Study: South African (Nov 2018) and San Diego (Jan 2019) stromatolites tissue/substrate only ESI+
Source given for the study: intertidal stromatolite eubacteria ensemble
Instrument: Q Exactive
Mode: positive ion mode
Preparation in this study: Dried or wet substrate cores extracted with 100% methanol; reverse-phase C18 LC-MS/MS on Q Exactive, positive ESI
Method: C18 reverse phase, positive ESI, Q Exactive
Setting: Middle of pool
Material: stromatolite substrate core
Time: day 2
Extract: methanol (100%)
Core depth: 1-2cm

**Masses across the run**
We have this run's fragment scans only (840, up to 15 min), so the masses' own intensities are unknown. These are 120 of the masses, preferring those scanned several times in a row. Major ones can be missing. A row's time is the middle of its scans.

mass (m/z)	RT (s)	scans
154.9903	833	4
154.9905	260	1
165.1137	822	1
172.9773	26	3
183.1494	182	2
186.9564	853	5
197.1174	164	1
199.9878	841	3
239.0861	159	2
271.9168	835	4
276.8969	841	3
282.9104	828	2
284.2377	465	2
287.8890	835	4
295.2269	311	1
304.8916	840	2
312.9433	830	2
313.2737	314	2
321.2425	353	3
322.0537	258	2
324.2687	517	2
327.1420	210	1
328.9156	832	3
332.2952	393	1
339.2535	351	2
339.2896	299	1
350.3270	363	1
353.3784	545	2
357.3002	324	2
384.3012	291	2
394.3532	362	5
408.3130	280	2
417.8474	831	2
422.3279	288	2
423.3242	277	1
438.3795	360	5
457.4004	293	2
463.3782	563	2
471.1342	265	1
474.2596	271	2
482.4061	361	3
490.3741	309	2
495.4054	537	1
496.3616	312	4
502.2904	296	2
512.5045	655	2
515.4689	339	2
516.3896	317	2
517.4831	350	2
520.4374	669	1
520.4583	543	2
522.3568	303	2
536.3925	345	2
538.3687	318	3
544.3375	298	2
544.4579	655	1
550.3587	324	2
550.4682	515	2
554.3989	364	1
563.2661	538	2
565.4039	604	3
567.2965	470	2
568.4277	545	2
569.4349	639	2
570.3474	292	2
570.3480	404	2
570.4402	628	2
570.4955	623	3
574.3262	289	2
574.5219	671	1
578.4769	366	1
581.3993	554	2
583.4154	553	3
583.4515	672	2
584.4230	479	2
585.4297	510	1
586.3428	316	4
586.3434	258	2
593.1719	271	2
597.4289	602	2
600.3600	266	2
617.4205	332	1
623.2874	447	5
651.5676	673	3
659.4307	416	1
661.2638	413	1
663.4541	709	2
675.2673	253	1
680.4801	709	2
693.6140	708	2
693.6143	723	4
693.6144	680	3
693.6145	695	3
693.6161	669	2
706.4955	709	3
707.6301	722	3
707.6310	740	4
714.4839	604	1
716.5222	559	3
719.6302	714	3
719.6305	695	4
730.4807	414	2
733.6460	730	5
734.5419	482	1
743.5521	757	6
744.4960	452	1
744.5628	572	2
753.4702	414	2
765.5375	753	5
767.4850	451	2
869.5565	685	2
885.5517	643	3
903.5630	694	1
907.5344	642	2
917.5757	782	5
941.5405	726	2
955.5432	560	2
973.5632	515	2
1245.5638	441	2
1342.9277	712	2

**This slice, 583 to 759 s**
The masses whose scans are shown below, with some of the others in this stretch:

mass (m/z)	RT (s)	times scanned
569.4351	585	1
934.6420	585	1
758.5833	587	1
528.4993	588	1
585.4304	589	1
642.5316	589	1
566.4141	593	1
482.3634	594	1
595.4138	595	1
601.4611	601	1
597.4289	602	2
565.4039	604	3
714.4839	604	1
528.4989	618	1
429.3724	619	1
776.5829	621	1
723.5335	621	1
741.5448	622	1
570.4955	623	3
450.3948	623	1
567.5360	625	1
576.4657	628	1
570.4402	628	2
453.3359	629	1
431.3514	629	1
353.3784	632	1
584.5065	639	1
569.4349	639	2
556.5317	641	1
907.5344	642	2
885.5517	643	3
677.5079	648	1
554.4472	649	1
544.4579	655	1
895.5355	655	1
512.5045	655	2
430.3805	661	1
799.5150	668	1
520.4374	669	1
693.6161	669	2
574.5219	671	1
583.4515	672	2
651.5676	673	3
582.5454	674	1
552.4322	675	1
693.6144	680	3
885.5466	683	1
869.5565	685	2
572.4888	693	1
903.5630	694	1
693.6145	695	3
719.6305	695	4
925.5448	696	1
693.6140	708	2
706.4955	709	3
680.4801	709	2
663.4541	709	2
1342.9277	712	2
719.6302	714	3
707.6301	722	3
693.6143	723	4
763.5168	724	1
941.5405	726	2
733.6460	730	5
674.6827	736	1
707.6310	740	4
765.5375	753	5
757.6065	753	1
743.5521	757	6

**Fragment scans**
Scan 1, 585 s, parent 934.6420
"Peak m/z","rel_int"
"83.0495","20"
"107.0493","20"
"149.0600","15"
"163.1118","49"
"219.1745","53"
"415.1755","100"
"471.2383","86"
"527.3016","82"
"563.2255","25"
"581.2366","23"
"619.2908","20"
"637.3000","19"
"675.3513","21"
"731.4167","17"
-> Likely CC(C)(C)c1cc(CCC(=O)OCC(CO)(COC(=O)CCc2cc(C(C)(C)C)c(O)c(C(C)(C)C)c2)COC(=O)CCc2cc(C(C)(C)C)c(O)c(C(C)(C)C)c2)cc(C(C)(C)C)c1O (C56H84O10, [M+NH4]+). Confidence 0.74.
Peak assignments: 637.3000: C36H45O10+; 581.2366: C32H37O10+; 527.3016: C31H43O7+; 471.2383: C27H35O7+; 415.1755: C23H27O7+; 219.1745: C15H23O+; 163.1118: C11H15O+; 149.0600: C9H9O2+; 107.0493: C7H7O+ hydroxybenzyl; 83.0495: C5H7O+
Possible structures for C56H84O10 [M+NH4]+ (probability): CC(C)(C)c1cc(CCC(=O)OCC(CO)(COC(=O)CCc2cc(C(C)(C)C)c(O)c(C(C)(C)C)c2)COC(=O)CCc2cc(C(C)(C)C)c(O)c(C(C)(C)C)c2)cc(C(C)(C)C)c1O, p=0.74; something else, p=0.26

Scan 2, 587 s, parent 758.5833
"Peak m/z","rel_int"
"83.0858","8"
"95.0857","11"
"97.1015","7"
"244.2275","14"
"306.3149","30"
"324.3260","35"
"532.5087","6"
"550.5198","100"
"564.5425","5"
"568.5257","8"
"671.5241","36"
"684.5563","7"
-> Fragments with one fitting formula: 97.1015 C7H13+, 95.0857 C7H11+, 83.0858 C6H11+. No confident formula. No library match.

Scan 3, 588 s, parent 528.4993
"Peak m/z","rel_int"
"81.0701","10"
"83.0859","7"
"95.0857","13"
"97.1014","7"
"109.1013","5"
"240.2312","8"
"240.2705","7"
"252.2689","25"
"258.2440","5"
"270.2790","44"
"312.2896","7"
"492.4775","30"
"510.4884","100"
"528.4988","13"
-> Tentatively the lipid Cer 32:0;O3 (C32H65NO4, [M+H]+). Confidence 0.59.
Peak assignments: 528.4988: precursor; 510.4884: C32H64NO3+; 492.4775: C32H62NO2+; 312.2896: C19H38NO2+; 270.2790: C17H36NO+; 258.2440: C15H32NO2+; 252.2689: C17H34N+; 240.2312: C15H30NO+; 109.1013: C8H13+; 97.1014: C7H13+; 95.0857: C7H11+; 83.0859: C6H11+; 81.0701: C6H9+

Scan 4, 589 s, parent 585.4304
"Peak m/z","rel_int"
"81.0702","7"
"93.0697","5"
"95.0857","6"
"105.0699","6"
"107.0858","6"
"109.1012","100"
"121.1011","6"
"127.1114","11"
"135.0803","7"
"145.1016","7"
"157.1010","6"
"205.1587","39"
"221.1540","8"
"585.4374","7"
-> Ion C40H57O3+, likely [M+H]+ of C40H56O3; structure open. Confidence 0.89. Likely class: Prenol lipids.
Peak assignments: 585.4374: precursor; 221.1540: C14H21O2+; 205.1587: C14H21O+; 157.1010: C12H13+; 145.1016: C11H13+; 135.0803: C9H11O+; 127.1114: C8H15O+; 121.1011: C9H13+; 109.1012: C8H13+; 107.0858: C8H11+; 105.0699: C8H9+; 95.0857: C7H11+; 93.0697: C7H9+; 81.0702: C6H9+
Possible structures for C40H56O3 [M+H]+ (probability): CC(=O)CCCC(C)(C)C(=O)C=CC(C)=CC=CC(C)=CC=CC=C(C)C=CC=C(C)C=CC12OC1(C)CCCC2(C)C, p=0.08; CC(C#CC1=C(C)CC(O)CC1(C)C)=CCCC(C)=CC=CC=C(C)C=CC=C(C)C=CC12OC1(C)CC(O)CC2(C)C, p=0.07; capsanthin, CC(C=CC=C(C)C=CC(=O)C1(C)CC(O)CC1(C)C)=CC=CC=C(C)C=CC=C(C)C=CC1=C(C)CC(O)CC1(C)C, p=0.05; something else, p=0.80

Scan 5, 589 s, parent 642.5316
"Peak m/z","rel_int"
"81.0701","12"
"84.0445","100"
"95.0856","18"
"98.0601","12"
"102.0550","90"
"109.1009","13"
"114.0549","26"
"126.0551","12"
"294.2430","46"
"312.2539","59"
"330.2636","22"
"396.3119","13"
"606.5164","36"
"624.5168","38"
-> Ion formula C37H72NO7+; adduct and structure open. Confidence 0.98.
Peak assignments: 396.3119: C23H42NO4+; 330.2636: C18H36NO4+; 312.2539: C18H34NO3+; 294.2430: C18H32NO2+; 126.0551: C6H8NO2+; 114.0549: C5H8NO2+; 109.1009: C8H13+; 102.0550: C4H8NO2+; 98.0601: C5H8NO+; 95.0856: C7H11+; 84.0445: C4H6NO+; 81.0701: C6H9+

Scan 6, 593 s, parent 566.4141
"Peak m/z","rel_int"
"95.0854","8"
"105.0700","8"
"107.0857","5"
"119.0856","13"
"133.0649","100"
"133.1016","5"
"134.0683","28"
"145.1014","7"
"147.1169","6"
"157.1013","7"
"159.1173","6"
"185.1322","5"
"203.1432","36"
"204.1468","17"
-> Fragments with one fitting formula: 159.1173 C12H15+, 157.1013 C12H13+, 147.1169 C11H15+, 145.1014 C11H13+, 133.1016 C10H13+, 119.0856 C9H11+, 107.0857 C8H11+, 105.0700 C8H9+, 95.0854 C7H11+. No confident formula. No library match.

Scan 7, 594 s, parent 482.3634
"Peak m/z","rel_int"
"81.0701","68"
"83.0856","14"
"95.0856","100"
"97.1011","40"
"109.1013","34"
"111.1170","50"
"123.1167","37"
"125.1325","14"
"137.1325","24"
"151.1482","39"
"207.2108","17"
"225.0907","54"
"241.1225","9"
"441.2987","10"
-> Ion formula C31H48NO3+; adduct and structure open. Confidence 0.99.
Peak assignments: 241.1225: C16H17O2+; 225.0907: C15H13O2+; 207.2108: C15H27+; 151.1482: C11H19+; 137.1325: C10H17+; 125.1325: C9H17+; 123.1167: C9H15+; 111.1170: C8H15+; 109.1013: C8H13+; 97.1011: C7H13+; 95.0856: C7H11+; 83.0856: C6H11+; 81.0701: C6H9+

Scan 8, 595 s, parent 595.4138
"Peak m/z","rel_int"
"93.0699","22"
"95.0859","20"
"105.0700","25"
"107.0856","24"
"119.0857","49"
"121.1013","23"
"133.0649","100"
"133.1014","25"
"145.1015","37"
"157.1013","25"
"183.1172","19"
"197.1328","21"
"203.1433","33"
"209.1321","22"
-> Tentative composition C41H55O3+. Confidence 0.58.
Peak assignments: 209.1321: C16H17+; 203.1433: C14H19O+; 197.1328: C15H17+; 183.1172: C14H15+; 157.1013: C12H13+; 145.1015: C11H13+; 133.1014: C10H13+; 133.0649: C9H9O+; 121.1013: C9H13+; 119.0857: C9H11+; 107.0856: C8H11+; 105.0700: C8H9+; 95.0859: C7H11+; 93.0699: C7H9+

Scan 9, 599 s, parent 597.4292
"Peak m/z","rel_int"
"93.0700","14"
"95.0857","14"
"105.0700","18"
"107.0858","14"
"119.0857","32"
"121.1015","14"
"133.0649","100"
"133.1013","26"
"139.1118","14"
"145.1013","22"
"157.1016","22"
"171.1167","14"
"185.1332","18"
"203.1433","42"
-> Tentative composition C41H57O3+. Confidence 0.56.
Peak assignments: 203.1433: C14H19O+; 185.1332: C14H17+; 171.1167: C13H15+; 157.1016: C12H13+; 145.1013: C11H13+; 139.1118: C9H15O+; 133.1013: C10H13+; 133.0649: C9H9O+; 121.1015: C9H13+; 119.0857: C9H11+; 107.0858: C8H11+; 105.0700: C8H9+; 95.0857: C7H11+; 93.0700: C7H9+
Possible structures for C41H56O3 [M+H]+ (probability): COC(C)(C)C(O)C=CC(C)=CC=CC(C)=CC=CC(C)=CC=CC=C(C)C=CC=C(C)C=CC1=C(C)C(=O)CCC1(C)C (in silico), p=0.06; 2'-methoxy-1'-hydroxy-beta,psi-caroten-4-one, COC(C=CC(C)=CC=CC(C)=CC=CC(C)=CC=CC=C(C)C=CC=C(C)C=CC1=C(C)C(=O)CCC1(C)C)C(C)(C)O, p=0.05; something else, p=0.89

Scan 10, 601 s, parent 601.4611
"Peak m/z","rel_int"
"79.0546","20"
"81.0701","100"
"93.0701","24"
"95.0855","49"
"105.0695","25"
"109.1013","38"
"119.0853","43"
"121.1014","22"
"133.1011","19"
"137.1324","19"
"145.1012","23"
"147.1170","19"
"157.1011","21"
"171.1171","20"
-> Candidate ion formulas, none certain: C41H61O3+ 0.70. Top candidate: [M+H]+ of C41H60O3. Assuming C41H61O3+: assigned ions: 171.1171 C13H15+, 157.1011 C12H13+, 147.1170 C11H15+, 145.1012 C11H13+, 137.1324 C10H17+, 133.1011 C10H13+, 121.1014 C9H13+, 119.0853 C9H11+, 109.1013 C8H13+, 105.0695 C8H9+, 95.0855 C7H11+, 93.0701 C7H9+, 81.0701 C6H9+, 79.0546 C6H7+. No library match.

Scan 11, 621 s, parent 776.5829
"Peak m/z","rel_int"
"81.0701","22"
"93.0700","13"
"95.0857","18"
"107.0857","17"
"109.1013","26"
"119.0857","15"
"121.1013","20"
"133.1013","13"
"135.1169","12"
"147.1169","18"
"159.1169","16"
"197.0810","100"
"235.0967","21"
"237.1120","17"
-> Fragments with one fitting formula: 159.1169 C12H15+, 147.1169 C11H15+, 135.1169 C10H15+, 133.1013 C10H13+, 121.1013 C9H13+, 119.0857 C9H11+, 109.1013 C8H13+, 107.0857 C8H11+, 95.0857 C7H11+, 93.0700 C7H9+, 81.0701 C6H9+. No confident formula. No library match.

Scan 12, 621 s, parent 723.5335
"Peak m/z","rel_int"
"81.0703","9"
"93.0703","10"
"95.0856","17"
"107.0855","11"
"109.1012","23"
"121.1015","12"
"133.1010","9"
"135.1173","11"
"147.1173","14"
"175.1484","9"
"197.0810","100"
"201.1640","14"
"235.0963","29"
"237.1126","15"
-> Fragments with one fitting formula: 147.1173 C11H15+, 135.1173 C10H15+, 133.1010 C10H13+, 121.1015 C9H13+, 109.1012 C8H13+, 107.0855 C8H11+, 95.0856 C7H11+, 93.0703 C7H9+, 81.0703 C6H9+. Candidate ion formulas, none certain: C49H71O4+ 0.27. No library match.

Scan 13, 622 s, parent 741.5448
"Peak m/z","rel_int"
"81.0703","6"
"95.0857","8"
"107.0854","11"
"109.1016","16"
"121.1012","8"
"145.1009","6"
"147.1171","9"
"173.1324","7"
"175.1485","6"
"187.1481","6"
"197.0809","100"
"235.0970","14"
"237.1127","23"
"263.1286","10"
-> Candidate ion formulas, none certain: C49H73O5+ 0.51. Top candidate: [M+H]+ of C49H72O5. Assuming C49H73O5+: assigned product ions: 263.1286 C15H19O4+, 237.1127 C13H17O4+, 235.0970 C13H15O4+, 197.0809 C10H13O4+, 187.1481 C14H19+, 175.1485 C13H19+, 173.1324 C13H17+, 147.1171 C11H15+, 145.1009 C11H13+, 121.1012 C9H13+, 109.1016 C8H13+, 107.0854 C8H11+, 95.0857 C7H11+, 81.0703 C6H9+. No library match.

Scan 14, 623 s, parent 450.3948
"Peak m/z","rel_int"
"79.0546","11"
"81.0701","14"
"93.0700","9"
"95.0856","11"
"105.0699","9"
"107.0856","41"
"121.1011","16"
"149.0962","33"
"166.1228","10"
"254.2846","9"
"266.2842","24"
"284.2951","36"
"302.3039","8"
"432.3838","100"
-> [M+H]+ of Cer 28:3;O2, C28H51NO3. Confidence 0.93.
Peak assignments: 432.3838: C28H50NO2+; 284.2951: C18H38NO+; 266.2842: C18H36N+; 254.2846: C17H36N+; 166.1228: C10H16NO+; 149.0962: C10H13O+; 121.1011: C9H13+; 107.0856: C8H11+; 105.0699: C8H9+; 95.0856: C7H11+; 93.0700: C7H9+; 81.0701: C6H9+; 79.0546: C6H7+

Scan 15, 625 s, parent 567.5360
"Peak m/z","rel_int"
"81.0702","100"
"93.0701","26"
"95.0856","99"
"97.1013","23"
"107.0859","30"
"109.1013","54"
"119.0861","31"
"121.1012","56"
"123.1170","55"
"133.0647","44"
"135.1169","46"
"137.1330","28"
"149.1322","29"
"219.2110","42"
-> Ion formula C36H71O4+; adduct and structure open. Confidence 0.92. Likely class: Fatty Acyls.
Peak assignments: 219.2110: C16H27+; 149.1322: C11H17+; 137.1330: C10H17+; 135.1169: C10H15+; 133.0647: C9H9O+; 123.1170: C9H15+; 121.1012: C9H13+; 119.0861: C9H11+; 109.1013: C8H13+; 107.0859: C8H11+; 97.1013: C7H13+; 95.0856: C7H11+; 93.0701: C7H9+; 81.0702: C6H9+

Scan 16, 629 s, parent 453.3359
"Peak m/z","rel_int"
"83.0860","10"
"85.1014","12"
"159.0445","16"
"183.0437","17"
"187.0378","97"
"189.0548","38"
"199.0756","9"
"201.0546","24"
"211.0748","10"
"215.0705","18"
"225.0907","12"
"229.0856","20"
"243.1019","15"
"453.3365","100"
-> Tentative composition C28H46NaO3+. Another ion of the same compound would help confirm this.

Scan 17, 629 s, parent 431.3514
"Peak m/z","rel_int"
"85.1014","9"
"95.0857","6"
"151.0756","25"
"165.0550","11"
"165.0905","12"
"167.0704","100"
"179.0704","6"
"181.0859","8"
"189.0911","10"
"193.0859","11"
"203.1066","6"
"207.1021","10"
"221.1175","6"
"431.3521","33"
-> Ion formula C28H47O3+; adduct and structure open. Confidence 0.93.
Peak assignments: 431.3521: precursor; 221.1175: C13H17O3+; 207.1021: C12H15O3+; 203.1066: C13H15O2+; 193.0859: C11H13O3+; 189.0911: C12H13O2+; 181.0859: C10H13O3+; 179.0704: C10H11O3+; 167.0704: C9H11O3+; 165.0905: C10H13O2+; 165.0550: C9H9O3+; 151.0756: C9H11O2+; 95.0857: C7H11+; 85.1014: C6H13+

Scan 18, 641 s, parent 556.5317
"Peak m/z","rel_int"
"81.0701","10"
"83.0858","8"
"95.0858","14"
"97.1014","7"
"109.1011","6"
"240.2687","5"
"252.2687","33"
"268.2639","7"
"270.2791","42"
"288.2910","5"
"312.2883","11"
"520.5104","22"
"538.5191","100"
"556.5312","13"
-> Ion C34H70NO4+, likely [M+H]+ of C34H69NO4; structure open. Confidence 0.96.
Peak assignments: 556.5312: precursor; 538.5191: C34H68NO3+; 520.5104: C34H66NO2+; 288.2910: C17H38NO2+; 270.2791: C17H36NO+; 268.2639: C17H34NO+; 252.2687: C17H34N+; 240.2687: C16H34N+; 109.1011: C8H13+; 97.1014: C7H13+; 95.0858: C7H11+; 83.0858: C6H11+; 81.0701: C6H9+

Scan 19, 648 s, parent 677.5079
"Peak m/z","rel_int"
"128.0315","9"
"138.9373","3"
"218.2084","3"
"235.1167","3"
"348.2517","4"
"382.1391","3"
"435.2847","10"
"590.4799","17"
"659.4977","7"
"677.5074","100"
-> Ion C37H70N2NaO7+, likely [M+Na]+ of C37H70N2O7; structure open. Confidence 0.97.
Peak assignments: 677.5074: precursor; 659.4977: C37H68N2NaO6+; 590.4799: C36H64NO5+; 435.2847: C22H40N2NaO5+; 348.2517: C19H35NNaO3+; 235.1167: C10H19O6+; 128.0315: C3H7NNaO3+
Possible structures for C37H70N2O7 [M+Na]+ (probability): CC(C)CCCCCCCCCCCC(=O)OC(CCCCCCCCCCCC(C)C)CC(=O)NCC(=O)NC(CO)C(=O)O, p=0.50; NAGlySer 15:0/17:0, CCCCCCCCCCCCCCC(=O)OC(CCCCCCCC)CCCCCCCC(=O)NCC(=O)NC(CO)C(=O)O, p=0.11; CCCC(C)CCCCCCCCCC(CC(=O)NCC(=O)NC(CO)C(=O)O)OC(=O)CCCCCCCCCCCC(C)C, p=0.04; something else, p=0.35

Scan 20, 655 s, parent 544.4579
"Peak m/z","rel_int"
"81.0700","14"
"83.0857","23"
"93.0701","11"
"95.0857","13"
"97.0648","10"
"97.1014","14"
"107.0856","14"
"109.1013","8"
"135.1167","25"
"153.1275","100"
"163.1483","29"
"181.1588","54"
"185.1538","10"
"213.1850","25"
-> Ion C31H62NO6+, likely [M+NH4]+ of C31H58O6; structure open. Confidence 0.96. Likely class: Fatty Acyls.
Peak assignments: 213.1850: C13H25O2+; 185.1538: C11H21O2+; 181.1588: C12H21O+; 163.1483: C12H19+; 153.1275: C10H17O+; 135.1167: C10H15+; 109.1013: C8H13+; 107.0856: C8H11+; 97.1014: C7H13+; 97.0648: C6H9O+; 95.0857: C7H11+; 93.0701: C7H9+; 83.0857: C6H11+; 81.0700: C6H9+

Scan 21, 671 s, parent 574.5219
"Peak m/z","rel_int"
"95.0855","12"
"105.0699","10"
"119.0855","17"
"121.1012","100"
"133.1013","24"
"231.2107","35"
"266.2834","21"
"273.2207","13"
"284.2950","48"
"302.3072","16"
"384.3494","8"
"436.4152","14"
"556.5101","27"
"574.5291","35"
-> Tentative composition C37H68NO3+. Confidence 0.51.
Peak assignments: 556.5101: C37H66NO2+; 436.4152: C28H54NO2+; 384.3494: C23H46NO3+; 284.2950: C18H38NO+; 273.2207: C19H29O+; 266.2834: C18H36N+; 231.2107: C17H27+; 133.1013: C10H13+; 121.1012: C9H13+; 119.0855: C9H11+; 105.0699: C8H9+; 95.0855: C7H11+

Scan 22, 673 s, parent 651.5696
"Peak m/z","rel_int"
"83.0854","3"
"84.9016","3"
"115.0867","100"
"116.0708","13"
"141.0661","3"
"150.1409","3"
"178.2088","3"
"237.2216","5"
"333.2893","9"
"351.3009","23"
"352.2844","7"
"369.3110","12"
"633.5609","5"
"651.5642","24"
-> Ion C39H75N2O5+, likely [M+H]+ of C39H74N2O5; structure open. Confidence 0.98. Likely class: Carboxylic acids and derivatives.
Peak assignments: 651.5642: precursor; 369.3110: C21H41N2O3+; 352.2844: C21H38NO3+; 351.3009: C21H39N2O2+; 333.2893: C21H37N2O+; 237.2216: C16H29O+; 116.0708: C5H10NO2+; 115.0867: C5H11N2O+
Possible structures for C39H74N2O5 [M+H]+ (probability): CCCCCCCCC=CCCCCCCCC(=O)OC(CCCCCCCCCCCCC)CC(=O)NC(CCCN)C(=O)O (in silico), p=0.09; CCCCCCCCC=CCCCCCCCC(=O)OC(CCCCCCCC)CCCCCCC(=O)NC(CCCN)C(=O)O, p=0.07; something else, p=0.84

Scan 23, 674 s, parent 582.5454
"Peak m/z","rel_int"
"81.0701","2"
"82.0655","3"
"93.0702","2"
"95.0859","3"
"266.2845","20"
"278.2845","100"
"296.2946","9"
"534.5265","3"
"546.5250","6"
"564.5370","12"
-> Ion C36H72NO4+, likely [M+H]+ of C36H71NO4; structure open. Confidence 0.96.
Peak assignments: 564.5370: C36H70NO3+; 546.5250: C36H68NO2+; 296.2946: C19H38NO+; 278.2845: C19H36N+; 266.2845: C18H36N+

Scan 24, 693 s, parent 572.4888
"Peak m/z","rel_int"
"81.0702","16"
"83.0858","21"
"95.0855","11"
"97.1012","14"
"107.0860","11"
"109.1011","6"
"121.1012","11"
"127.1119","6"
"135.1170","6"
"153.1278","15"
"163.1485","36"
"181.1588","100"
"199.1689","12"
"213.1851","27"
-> Tentative composition C33H66NO6+. Confidence 0.62.
Peak assignments: 213.1851: C13H25O2+; 199.1689: C12H23O2+; 181.1588: C12H21O+; 163.1485: C12H19+; 153.1278: C10H17O+; 135.1170: C10H15+; 127.1119: C8H15O+; 121.1012: C9H13+; 109.1011: C8H13+; 107.0860: C8H11+; 97.1012: C7H13+; 95.0855: C7H11+; 83.0858: C6H11+; 81.0702: C6H9+

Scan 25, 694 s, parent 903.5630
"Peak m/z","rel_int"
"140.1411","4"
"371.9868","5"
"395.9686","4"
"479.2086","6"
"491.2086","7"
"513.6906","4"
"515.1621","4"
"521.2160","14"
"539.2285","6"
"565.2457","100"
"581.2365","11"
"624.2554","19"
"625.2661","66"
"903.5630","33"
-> Tentatively C=Cc1c(C)c2cc3nc(c4c5nc(cc6[nH]c(cc1[nH]2)c(C)c6CC)C(C)=C5C(=O)OC4(O)C(=O)OC)C(CCC(=O)OCC=C(C)CCCC(C)CCCC(C)CCCC(C)C)C3C or a related isomer (C55H74N4O7, [M+H]+). This scan alone may not settle the call. Confidence 0.57.
Peak assignments: 903.5630: precursor; 625.2661: C35H37N4O7+; 624.2554: C35H36N4O7+•; 565.2457: C33H33N4O5+; 539.2285: C31H31N4O5+; 521.2160: C28H31N3O7+•

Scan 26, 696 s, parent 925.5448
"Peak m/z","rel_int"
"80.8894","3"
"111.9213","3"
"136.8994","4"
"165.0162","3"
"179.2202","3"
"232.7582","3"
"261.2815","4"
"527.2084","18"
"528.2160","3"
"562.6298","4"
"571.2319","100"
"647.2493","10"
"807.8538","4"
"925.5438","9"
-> Appears at about the same time as scan 25, and the two masses fit one molecule, C55H74N4O7, as [M+H]+ there and [M+Na]+ here. That would make the ion C55H74N4NaO7+.

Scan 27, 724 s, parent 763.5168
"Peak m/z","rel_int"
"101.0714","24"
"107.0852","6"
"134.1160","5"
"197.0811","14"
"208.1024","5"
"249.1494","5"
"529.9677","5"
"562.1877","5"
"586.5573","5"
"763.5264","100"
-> Fragments with one fitting formula: 107.0852 C8H11+, 101.0714 C4H9N2O+. No confident formula. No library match.

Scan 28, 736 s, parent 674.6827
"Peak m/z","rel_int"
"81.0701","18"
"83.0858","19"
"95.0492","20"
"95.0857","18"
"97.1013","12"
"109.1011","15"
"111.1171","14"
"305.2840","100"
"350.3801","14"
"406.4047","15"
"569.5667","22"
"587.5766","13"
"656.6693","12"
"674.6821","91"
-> Tentative composition C45H88NO2+. Confidence 0.59.
Peak assignments: 674.6821: precursor; 656.6693: C45H86NO+; 587.5766: C40H75O2+; 406.4047: C27H52NO+; 350.3801: C24H48N+; 305.2840: C21H37O+; 111.1171: C8H15+; 109.1011: C8H13+; 97.1013: C7H13+; 95.0857: C7H11+; 95.0492: C6H7O+; 83.0858: C6H11+; 81.0701: C6H9+

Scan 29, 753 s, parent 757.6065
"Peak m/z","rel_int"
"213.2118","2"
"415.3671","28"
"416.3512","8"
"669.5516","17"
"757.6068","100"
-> Tentative composition C44H82N2NaO6+. Confidence 0.76.
Peak assignments: 757.6068: precursor; 669.5516: C40H74N2NaO4+

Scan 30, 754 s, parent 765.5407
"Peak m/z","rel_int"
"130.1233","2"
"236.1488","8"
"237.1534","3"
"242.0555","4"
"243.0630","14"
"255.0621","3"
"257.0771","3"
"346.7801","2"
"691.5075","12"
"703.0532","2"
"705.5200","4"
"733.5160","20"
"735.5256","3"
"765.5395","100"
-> Losses from the precursor: CH4O to 733.5160, C2H4O2 to 705.5200. Fragments with one fitting formula: 130.1233 C7H16NO+. No confident formula. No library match.

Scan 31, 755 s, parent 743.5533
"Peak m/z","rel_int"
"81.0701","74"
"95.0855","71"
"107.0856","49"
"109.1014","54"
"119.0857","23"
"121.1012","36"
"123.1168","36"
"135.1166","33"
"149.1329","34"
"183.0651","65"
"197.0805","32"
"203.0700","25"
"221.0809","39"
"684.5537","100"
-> Fragments with one fitting formula: 149.1329 C11H17+, 135.1166 C10H15+, 123.1168 C9H15+, 121.1012 C9H13+, 119.0857 C9H11+, 109.1014 C8H13+, 107.0856 C8H11+, 95.0855 C7H11+, 81.0701 C6H9+. No confident formula. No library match.

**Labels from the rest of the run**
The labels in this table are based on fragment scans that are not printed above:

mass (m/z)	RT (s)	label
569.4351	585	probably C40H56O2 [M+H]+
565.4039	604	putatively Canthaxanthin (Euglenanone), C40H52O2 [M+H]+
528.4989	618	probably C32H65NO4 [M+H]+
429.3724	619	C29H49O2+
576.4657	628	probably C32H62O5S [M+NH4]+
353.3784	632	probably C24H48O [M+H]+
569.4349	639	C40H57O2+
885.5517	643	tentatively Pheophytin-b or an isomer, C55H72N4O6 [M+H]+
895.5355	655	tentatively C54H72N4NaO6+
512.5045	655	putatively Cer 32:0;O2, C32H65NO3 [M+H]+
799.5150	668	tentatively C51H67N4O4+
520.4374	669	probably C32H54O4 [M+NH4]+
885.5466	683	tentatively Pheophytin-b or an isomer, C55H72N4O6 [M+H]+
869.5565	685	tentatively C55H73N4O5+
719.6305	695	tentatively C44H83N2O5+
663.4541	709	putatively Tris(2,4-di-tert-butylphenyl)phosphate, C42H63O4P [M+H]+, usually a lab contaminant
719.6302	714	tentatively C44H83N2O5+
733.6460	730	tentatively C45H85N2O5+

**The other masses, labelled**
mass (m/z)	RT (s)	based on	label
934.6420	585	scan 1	likely CC(C)(C)c1cc(CCC(=O)OCC(CO)(COC(=O)CCc2cc(C(C)(C)C)c(O)c(C(C)(C)C)c2)COC(=O)CCc2cc(C(C)(C)C)c(O)c(C(C)(C)C)c2)cc(C(C)(C)C)c1O, C56H84O10 [M+NH4]+, usually a lab contaminant
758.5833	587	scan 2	unassigned
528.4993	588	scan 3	tentatively Cer 32:0;O3, C32H65NO4 [M+H]+
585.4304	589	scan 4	probably C40H56O3 [M+H]+
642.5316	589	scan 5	C37H72NO7+
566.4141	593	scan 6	unassigned
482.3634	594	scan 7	C31H48NO3+
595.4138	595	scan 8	tentatively C41H55O3+
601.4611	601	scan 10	unassigned
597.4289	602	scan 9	tentatively C41H57O3+
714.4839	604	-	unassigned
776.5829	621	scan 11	unassigned
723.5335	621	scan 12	unassigned
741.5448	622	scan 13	unassigned
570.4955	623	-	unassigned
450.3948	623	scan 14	Cer 28:3;O2, C28H51NO3 [M+H]+
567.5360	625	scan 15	C36H71O4+
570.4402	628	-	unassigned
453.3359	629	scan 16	tentatively C28H46NaO3+
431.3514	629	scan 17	C28H47O3+
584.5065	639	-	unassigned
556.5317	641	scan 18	probably C34H69NO4 [M+H]+
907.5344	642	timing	probably [M+Na]+ of the molecule that gives 885.5517 (tentatively Pheophytin-b or an isomer)
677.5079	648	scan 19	probably C37H70N2O7 [M+Na]+
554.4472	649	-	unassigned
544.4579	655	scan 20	probably C31H58O6 [M+NH4]+
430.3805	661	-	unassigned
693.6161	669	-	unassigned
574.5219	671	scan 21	tentatively C37H68NO3+
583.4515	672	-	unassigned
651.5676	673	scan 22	probably C39H74N2O5 [M+H]+
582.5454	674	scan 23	probably C36H71NO4 [M+H]+
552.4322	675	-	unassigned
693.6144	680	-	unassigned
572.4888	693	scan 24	tentatively C33H66NO6+
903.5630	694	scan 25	tentatively C=Cc1c(C)c2cc3nc(c4c5nc(cc6[nH]c(cc1[nH]2)c(C)c6CC)C(C)=C5C(=O)OC4(O)C(=O)OC)C(CCC(=O)OCC=C(C)CCCC(C)CCCC(C)CCCC(C)C)C3C or an isomer, C55H74N4O7 [M+H]+
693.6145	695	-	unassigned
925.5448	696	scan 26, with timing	probably [M+Na]+ of the molecule that gives 903.5630 (C55H74N4O7)
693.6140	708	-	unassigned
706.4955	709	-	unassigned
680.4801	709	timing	probably [M+NH4]+ of the molecule that gives 663.4541 (putatively Tris(2,4-di-tert-butylphenyl)phosphate), usually a lab contaminant
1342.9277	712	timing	probably [2M+NH4]+ of the molecule that gives 663.4541 (putatively Tris(2,4-di-tert-butylphenyl)phosphate), usually a lab contaminant
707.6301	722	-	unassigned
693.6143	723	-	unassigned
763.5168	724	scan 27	unassigned
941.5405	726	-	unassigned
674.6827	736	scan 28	tentatively C45H88NO2+
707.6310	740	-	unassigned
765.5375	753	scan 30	unassigned
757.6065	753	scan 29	tentatively C44H82N2NaO6+
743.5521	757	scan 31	unassigned

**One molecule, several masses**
- At 643 s, 2 masses probably come from one molecule, tentatively Pheophytin-b or an isomer (C55H72N4O6): 885.5517 [M+H]+ and 907.5344 [M+Na]+.
- At 694 s, 2 masses probably come from one molecule, tentatively C=Cc1c(C)c2cc3nc(c4c5nc(cc6[nH]c(cc1[nH]2)c(C)c6CC)C(C)=C5C(=O)OC4(O)C(=O)OC)C(CCC(=O)OCC=C(C)CCCC(C)CCCC(C)CCCC(C)C)C3C or an isomer (C55H74N4O7): 903.5630 [M+H]+ and 925.5448 [M+Na]+.
- At 709 s, 3 masses probably come from one molecule, putatively Tris(2,4-di-tert-butylphenyl)phosphate (C42H63O4P), usually a lab contaminant: 663.4541 [M+H]+, 680.4801 [M+NH4]+ and 1342.9277 [2M+NH4]+.